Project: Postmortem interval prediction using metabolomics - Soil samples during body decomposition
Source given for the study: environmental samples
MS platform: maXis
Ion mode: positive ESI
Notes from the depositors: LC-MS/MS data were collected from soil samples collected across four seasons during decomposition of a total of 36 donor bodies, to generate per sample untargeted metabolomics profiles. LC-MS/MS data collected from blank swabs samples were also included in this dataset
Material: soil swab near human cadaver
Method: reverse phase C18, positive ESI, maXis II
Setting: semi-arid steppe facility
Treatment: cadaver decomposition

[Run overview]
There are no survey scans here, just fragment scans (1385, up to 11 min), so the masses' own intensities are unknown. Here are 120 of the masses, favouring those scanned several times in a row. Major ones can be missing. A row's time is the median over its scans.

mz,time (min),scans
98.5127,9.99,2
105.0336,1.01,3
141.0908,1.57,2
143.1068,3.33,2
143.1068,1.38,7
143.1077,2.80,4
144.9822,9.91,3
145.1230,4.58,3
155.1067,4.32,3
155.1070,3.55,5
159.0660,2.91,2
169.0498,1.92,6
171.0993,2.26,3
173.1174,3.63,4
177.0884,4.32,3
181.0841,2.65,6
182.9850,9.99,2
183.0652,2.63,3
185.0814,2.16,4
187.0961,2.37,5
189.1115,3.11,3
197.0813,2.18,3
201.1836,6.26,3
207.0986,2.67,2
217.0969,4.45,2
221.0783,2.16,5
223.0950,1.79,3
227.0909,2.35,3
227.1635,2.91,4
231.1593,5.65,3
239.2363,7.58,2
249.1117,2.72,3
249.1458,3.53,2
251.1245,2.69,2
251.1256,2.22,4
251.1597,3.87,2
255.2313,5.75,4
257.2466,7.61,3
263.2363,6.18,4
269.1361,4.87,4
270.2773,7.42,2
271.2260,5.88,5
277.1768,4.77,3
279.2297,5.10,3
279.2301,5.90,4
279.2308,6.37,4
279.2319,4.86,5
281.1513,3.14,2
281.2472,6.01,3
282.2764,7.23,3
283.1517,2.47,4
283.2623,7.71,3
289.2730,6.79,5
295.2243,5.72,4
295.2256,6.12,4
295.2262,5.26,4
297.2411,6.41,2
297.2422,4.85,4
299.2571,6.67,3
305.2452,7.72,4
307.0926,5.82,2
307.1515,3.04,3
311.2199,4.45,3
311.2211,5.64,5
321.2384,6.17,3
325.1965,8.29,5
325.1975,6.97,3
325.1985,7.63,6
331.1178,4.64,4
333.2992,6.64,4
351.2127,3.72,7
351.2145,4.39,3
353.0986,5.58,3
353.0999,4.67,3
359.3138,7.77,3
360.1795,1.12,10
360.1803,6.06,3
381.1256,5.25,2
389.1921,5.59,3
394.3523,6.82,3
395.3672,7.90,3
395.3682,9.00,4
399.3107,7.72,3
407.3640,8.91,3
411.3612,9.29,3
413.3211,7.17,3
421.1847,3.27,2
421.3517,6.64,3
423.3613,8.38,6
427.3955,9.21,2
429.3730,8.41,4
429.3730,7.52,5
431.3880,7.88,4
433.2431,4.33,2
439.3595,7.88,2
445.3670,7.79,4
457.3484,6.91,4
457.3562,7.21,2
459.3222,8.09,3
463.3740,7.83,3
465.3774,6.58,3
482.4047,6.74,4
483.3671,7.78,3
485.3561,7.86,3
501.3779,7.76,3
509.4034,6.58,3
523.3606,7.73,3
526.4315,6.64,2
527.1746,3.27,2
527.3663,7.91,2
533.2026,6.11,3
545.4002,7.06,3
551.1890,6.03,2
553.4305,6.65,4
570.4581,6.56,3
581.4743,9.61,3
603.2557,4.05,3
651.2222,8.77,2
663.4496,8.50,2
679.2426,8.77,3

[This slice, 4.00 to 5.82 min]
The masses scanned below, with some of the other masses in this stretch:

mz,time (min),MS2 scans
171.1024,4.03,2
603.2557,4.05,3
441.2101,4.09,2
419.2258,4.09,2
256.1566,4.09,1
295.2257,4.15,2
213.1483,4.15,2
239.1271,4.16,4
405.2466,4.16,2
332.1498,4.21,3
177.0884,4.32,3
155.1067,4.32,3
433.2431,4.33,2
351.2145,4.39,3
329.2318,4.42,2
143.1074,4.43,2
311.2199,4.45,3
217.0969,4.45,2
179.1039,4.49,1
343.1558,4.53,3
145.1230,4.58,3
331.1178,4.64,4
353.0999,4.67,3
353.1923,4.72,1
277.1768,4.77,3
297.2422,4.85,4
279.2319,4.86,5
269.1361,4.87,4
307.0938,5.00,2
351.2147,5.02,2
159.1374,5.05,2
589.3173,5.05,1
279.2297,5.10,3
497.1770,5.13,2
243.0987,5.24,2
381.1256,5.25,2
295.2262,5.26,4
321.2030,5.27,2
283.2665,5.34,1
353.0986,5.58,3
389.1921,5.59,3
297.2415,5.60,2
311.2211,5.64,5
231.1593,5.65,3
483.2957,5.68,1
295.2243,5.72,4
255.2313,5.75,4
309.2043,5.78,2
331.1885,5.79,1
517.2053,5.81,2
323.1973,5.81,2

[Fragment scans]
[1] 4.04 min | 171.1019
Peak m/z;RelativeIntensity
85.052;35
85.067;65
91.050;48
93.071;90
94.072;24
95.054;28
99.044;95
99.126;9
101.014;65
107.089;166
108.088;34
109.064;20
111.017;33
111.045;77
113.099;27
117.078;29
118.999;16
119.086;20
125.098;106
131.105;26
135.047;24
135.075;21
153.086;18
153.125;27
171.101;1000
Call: Ion formula C9H15O3+; adduct and structure open. A better scan would help confirm this.

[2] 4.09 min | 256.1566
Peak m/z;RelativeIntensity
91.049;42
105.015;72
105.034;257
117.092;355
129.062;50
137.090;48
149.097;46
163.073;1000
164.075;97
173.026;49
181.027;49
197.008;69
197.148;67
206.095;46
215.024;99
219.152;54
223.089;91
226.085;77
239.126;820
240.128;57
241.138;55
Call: Ion C13H22NO4+, likely [M+NH4]+ of C13H18O4; structure open. Class: Benzene and substituted derivatives. A better scan would help confirm this.

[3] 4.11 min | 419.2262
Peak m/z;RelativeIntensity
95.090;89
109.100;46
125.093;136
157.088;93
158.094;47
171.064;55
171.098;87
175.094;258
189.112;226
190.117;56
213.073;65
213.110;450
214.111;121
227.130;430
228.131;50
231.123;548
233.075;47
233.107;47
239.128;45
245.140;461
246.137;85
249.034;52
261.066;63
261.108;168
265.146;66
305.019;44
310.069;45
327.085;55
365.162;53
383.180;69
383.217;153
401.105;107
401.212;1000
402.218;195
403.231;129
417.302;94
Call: Ion formula probably C20H35O9+. A better scan would help confirm this.

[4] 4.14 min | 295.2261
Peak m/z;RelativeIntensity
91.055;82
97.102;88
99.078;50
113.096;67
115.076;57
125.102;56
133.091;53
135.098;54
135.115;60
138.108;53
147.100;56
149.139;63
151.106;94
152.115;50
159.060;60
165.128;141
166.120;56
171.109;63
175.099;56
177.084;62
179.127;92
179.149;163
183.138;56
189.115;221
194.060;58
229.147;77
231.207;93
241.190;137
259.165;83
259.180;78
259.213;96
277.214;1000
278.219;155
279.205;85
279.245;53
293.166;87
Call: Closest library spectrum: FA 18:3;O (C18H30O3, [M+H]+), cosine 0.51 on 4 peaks; too weak to name it. Formula candidates: C18H31O3+ 0.86. If right, neutral C18H30O3, [M+H]+. Fragments with one fitting formula: 97.102 C7H13+.

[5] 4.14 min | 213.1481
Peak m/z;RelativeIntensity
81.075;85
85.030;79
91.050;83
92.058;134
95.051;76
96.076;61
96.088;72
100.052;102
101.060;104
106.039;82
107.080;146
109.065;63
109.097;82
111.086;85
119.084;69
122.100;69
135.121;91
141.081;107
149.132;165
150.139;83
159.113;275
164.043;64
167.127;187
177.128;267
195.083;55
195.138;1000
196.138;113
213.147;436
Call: Ion C12H21O3+, likely [M+H]+ of C12H20O3; structure open.
Chance of each structure for C12H20O3 [M+H]+: 6-hydroxy-6,11-dimethyl-1-oxaspiro[4.6]undecan-2-one, CC1CCCCC(C)(O)C12CCC(=O)O2 (0.15) | 7-hydroxy-2,8-dimethyl-11-oxabicyclo[6.2.1]undecan-3-one, CC1C(=O)CCCC(O)C2(C)CCC1O2 (0.04) | not listed (0.81)

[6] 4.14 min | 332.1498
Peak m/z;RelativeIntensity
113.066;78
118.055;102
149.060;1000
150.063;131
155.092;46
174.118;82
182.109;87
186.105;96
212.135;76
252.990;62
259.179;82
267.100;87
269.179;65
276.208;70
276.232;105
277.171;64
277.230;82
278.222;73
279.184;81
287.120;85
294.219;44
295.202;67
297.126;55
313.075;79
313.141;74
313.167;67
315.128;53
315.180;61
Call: [M+NH4]+ of C18H18O5, probably Diethylene glycol dibenzoate, O=C(OCCOCCOC(=O)c1ccccc1)c1ccccc1. A better scan would help confirm this.
Chance of each structure for C18H18O5 [M+NH4]+: Diethylene glycol dibenzoate, O=C(OCCOCCOC(=O)c1ccccc1)c1ccccc1 (0.73) | not listed (0.27)

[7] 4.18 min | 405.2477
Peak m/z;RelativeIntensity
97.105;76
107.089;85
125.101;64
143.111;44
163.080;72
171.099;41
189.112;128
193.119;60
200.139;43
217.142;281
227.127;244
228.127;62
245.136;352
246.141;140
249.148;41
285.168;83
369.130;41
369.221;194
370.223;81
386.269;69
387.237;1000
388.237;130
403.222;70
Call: Ion formula probably C20H37O8+.

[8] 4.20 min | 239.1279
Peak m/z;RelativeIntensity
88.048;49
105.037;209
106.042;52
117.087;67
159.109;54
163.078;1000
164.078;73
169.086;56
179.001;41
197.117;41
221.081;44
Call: Ion formula C13H19O4+; adduct and structure open. A better scan would help confirm this. Much of the strong signal is not assigned to this ion.

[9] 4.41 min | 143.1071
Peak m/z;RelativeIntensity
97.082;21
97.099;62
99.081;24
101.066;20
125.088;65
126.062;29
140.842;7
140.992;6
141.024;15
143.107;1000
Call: Ion formula probably C8H15O2+.

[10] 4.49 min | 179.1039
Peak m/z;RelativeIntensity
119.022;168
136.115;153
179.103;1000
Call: Ion formula C9H16NaO2+; adduct and structure open. This ion alone may not settle the call.

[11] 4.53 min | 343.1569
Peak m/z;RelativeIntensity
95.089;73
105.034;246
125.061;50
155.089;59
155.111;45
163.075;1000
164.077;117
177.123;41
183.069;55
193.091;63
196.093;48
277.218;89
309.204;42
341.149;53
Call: Tentatively Di(propylene glycol) dibenzoate, CC(COCC(C)OC(=O)c1ccccc1)OC(=O)c1ccccc1 or a related isomer (C20H22O5, [M+H]+). A better scan would help confirm this.
Chance of each structure for C20H22O5 [M+H]+: Di(propylene glycol) dibenzoate, CC(COCC(C)OC(=O)c1ccccc1)OC(=O)c1ccccc1 (0.44) | 2-(2-benzoyloxypropoxy)propyl benzoate, CC(COC(=O)c1ccccc1)OCC(C)OC(=O)c1ccccc1 (0.06) | 3-(3-benzoyloxypropoxy)propyl benzoate, O=C(OCCCOCCCOC(=O)c1ccccc1)c1ccccc1 (0.06) | not listed (0.44)

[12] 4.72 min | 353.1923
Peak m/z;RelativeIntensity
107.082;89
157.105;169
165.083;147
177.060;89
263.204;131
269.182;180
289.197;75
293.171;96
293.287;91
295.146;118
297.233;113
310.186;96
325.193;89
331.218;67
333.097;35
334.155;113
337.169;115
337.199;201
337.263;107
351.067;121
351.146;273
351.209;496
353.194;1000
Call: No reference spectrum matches. No formula scored well. Precursor loses HNCO to 310.186, C2H4O2 to 293.171.

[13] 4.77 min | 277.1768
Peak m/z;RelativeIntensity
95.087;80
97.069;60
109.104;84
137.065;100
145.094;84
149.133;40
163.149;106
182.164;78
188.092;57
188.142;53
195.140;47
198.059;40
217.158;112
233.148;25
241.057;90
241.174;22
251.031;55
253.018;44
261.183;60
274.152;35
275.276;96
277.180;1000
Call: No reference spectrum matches. No formula scored well. Precursor loses C2H4O2 to 217.158. Fragments with one fitting formula: 163.149 C12H19+, 95.087 C7H11+.

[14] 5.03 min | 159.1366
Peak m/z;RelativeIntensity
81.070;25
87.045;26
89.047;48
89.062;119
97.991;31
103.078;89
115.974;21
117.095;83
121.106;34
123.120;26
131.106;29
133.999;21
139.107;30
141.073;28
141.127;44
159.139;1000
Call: Ion formula probably C9H19O2+.

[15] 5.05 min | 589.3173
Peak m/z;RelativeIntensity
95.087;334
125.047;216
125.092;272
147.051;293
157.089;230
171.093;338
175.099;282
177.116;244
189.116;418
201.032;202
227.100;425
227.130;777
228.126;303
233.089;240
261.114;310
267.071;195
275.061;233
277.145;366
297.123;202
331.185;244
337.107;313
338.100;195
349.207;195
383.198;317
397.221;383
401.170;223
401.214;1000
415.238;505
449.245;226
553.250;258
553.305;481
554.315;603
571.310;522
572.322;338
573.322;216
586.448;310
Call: Ion formula C29H49O12+; adduct and structure open. A better scan would help confirm this.

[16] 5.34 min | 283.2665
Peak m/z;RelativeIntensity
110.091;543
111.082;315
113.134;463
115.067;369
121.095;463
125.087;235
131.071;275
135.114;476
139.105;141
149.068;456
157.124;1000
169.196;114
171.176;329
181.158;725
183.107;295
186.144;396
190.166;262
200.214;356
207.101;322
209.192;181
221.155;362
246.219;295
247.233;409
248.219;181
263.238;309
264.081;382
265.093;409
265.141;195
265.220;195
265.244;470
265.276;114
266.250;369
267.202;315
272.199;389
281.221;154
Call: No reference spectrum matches. No formula scored well. Fragments with one fitting formula: 171.176 C11H23O+, 169.196 C12H25+, 157.124 C9H17O2+, 113.134 C8H17+, 111.082 C7H11O+.

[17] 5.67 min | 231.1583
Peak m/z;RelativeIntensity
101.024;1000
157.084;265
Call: [M+H]+ of C12H22O4, probably Dibutyl succinate, CCCCOC(=O)CCC(=O)OCCCC. Class: Fatty Acyls.
Chance of each structure for C12H22O4 [M+H]+: Dibutyl succinate, CCCCOC(=O)CCC(=O)OCCCC (0.81) | not listed (0.19)

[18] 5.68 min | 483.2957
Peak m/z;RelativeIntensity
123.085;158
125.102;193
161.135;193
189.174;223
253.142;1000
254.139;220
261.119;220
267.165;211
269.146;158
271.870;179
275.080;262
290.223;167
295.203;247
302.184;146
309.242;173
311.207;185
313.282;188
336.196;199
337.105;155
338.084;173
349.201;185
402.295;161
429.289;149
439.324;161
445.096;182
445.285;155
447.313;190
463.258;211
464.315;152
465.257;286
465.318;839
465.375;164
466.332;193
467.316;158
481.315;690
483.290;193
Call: Elutes with scan 17, and together they fit one molecule, C12H22O4, as [M+H]+ there and [2M+Na]+ here. So this ion is probably C24H44NaO8+.

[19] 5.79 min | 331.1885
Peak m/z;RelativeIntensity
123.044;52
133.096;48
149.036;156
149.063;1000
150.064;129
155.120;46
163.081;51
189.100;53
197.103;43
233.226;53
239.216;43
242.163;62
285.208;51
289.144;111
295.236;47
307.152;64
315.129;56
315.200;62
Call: Ion formula C18H28NaO4+; adduct and structure open. This ion alone may not settle the call. Much of the strong signal is not assigned to this ion.

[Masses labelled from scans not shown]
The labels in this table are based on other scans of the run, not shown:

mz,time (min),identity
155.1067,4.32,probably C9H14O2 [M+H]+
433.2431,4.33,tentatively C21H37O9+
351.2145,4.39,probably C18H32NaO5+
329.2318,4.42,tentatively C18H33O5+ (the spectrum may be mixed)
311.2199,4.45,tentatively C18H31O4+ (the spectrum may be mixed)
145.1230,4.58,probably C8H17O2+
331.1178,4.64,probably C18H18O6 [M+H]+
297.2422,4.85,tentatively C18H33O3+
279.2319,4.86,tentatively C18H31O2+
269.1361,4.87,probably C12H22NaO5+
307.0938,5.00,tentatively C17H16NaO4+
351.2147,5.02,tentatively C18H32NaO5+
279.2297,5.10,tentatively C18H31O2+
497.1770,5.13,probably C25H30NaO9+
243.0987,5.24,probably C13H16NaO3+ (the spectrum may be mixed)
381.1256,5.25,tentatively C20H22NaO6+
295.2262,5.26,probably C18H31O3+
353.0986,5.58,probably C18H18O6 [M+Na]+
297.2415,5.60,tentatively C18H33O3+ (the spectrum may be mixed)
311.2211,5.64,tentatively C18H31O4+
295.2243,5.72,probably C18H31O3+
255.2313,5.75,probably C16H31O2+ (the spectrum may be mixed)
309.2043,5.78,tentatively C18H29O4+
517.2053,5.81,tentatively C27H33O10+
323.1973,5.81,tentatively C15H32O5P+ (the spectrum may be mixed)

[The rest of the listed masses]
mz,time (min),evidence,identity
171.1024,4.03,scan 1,probably C9H15O3+
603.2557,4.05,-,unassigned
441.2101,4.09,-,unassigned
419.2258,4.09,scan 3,tentatively C20H35O9+
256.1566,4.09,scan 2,probably C13H18O4 [M+NH4]+
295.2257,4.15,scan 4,unassigned
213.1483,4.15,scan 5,probably C12H20O3 [M+H]+
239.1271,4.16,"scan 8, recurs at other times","probably C13H19O4+ (the spectrum may be mixed) (perhaps background, or a peak's tail)"
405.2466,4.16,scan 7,tentatively C20H37O8+
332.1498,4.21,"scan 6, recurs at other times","likely Diethylene glycol dibenzoate, C18H18O5 [M+NH4]+, usually a lab contaminant (perhaps background, or a peak's tail)"
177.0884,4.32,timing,probably [M+Na]+ of the molecule that gives 155.1067 (C9H14O2)
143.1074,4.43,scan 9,tentatively C8H15O2+
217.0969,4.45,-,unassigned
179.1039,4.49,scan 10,probably C9H16NaO2+
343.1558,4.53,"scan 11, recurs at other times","tentatively Di(propylene glycol) dibenzoate or an isomer, C20H22O5 [M+H]+, usually a lab contaminant (perhaps background, or a peak's tail)"
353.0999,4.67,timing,probably [M+Na]+ of the molecule that gives 331.1178 (C18H18O6)
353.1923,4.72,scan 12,unassigned
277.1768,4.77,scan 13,unassigned
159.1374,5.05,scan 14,tentatively C9H19O2+
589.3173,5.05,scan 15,probably C29H49O12+
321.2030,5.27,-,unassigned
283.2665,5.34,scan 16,unassigned
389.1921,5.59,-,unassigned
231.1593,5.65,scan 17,"likely Dibutyl succinate, C12H22O4 [M+H]+, usually a lab contaminant"
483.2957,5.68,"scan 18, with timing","probably [2M+Na]+ of the molecule that gives 231.1593 (likely Dibutyl succinate), usually a lab contaminant"
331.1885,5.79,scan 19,probably C18H28NaO4+ (the spectrum may be mixed)

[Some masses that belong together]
- At 4.32 min, 2 masses probably come from one molecule, C9H14O2: 155.1067 [M+H]+ and 177.0884 [M+Na]+.
- At 4.64 min, 2 masses probably come from one molecule, C18H18O6: 331.1178 [M+H]+ and 353.0999 [M+Na]+.
- At 5.65 min, 2 masses probably come from one molecule, likely Dibutyl succinate (C12H22O4), usually a lab contaminant: 231.1593 [M+H]+ and 483.2957 [2M+Na]+.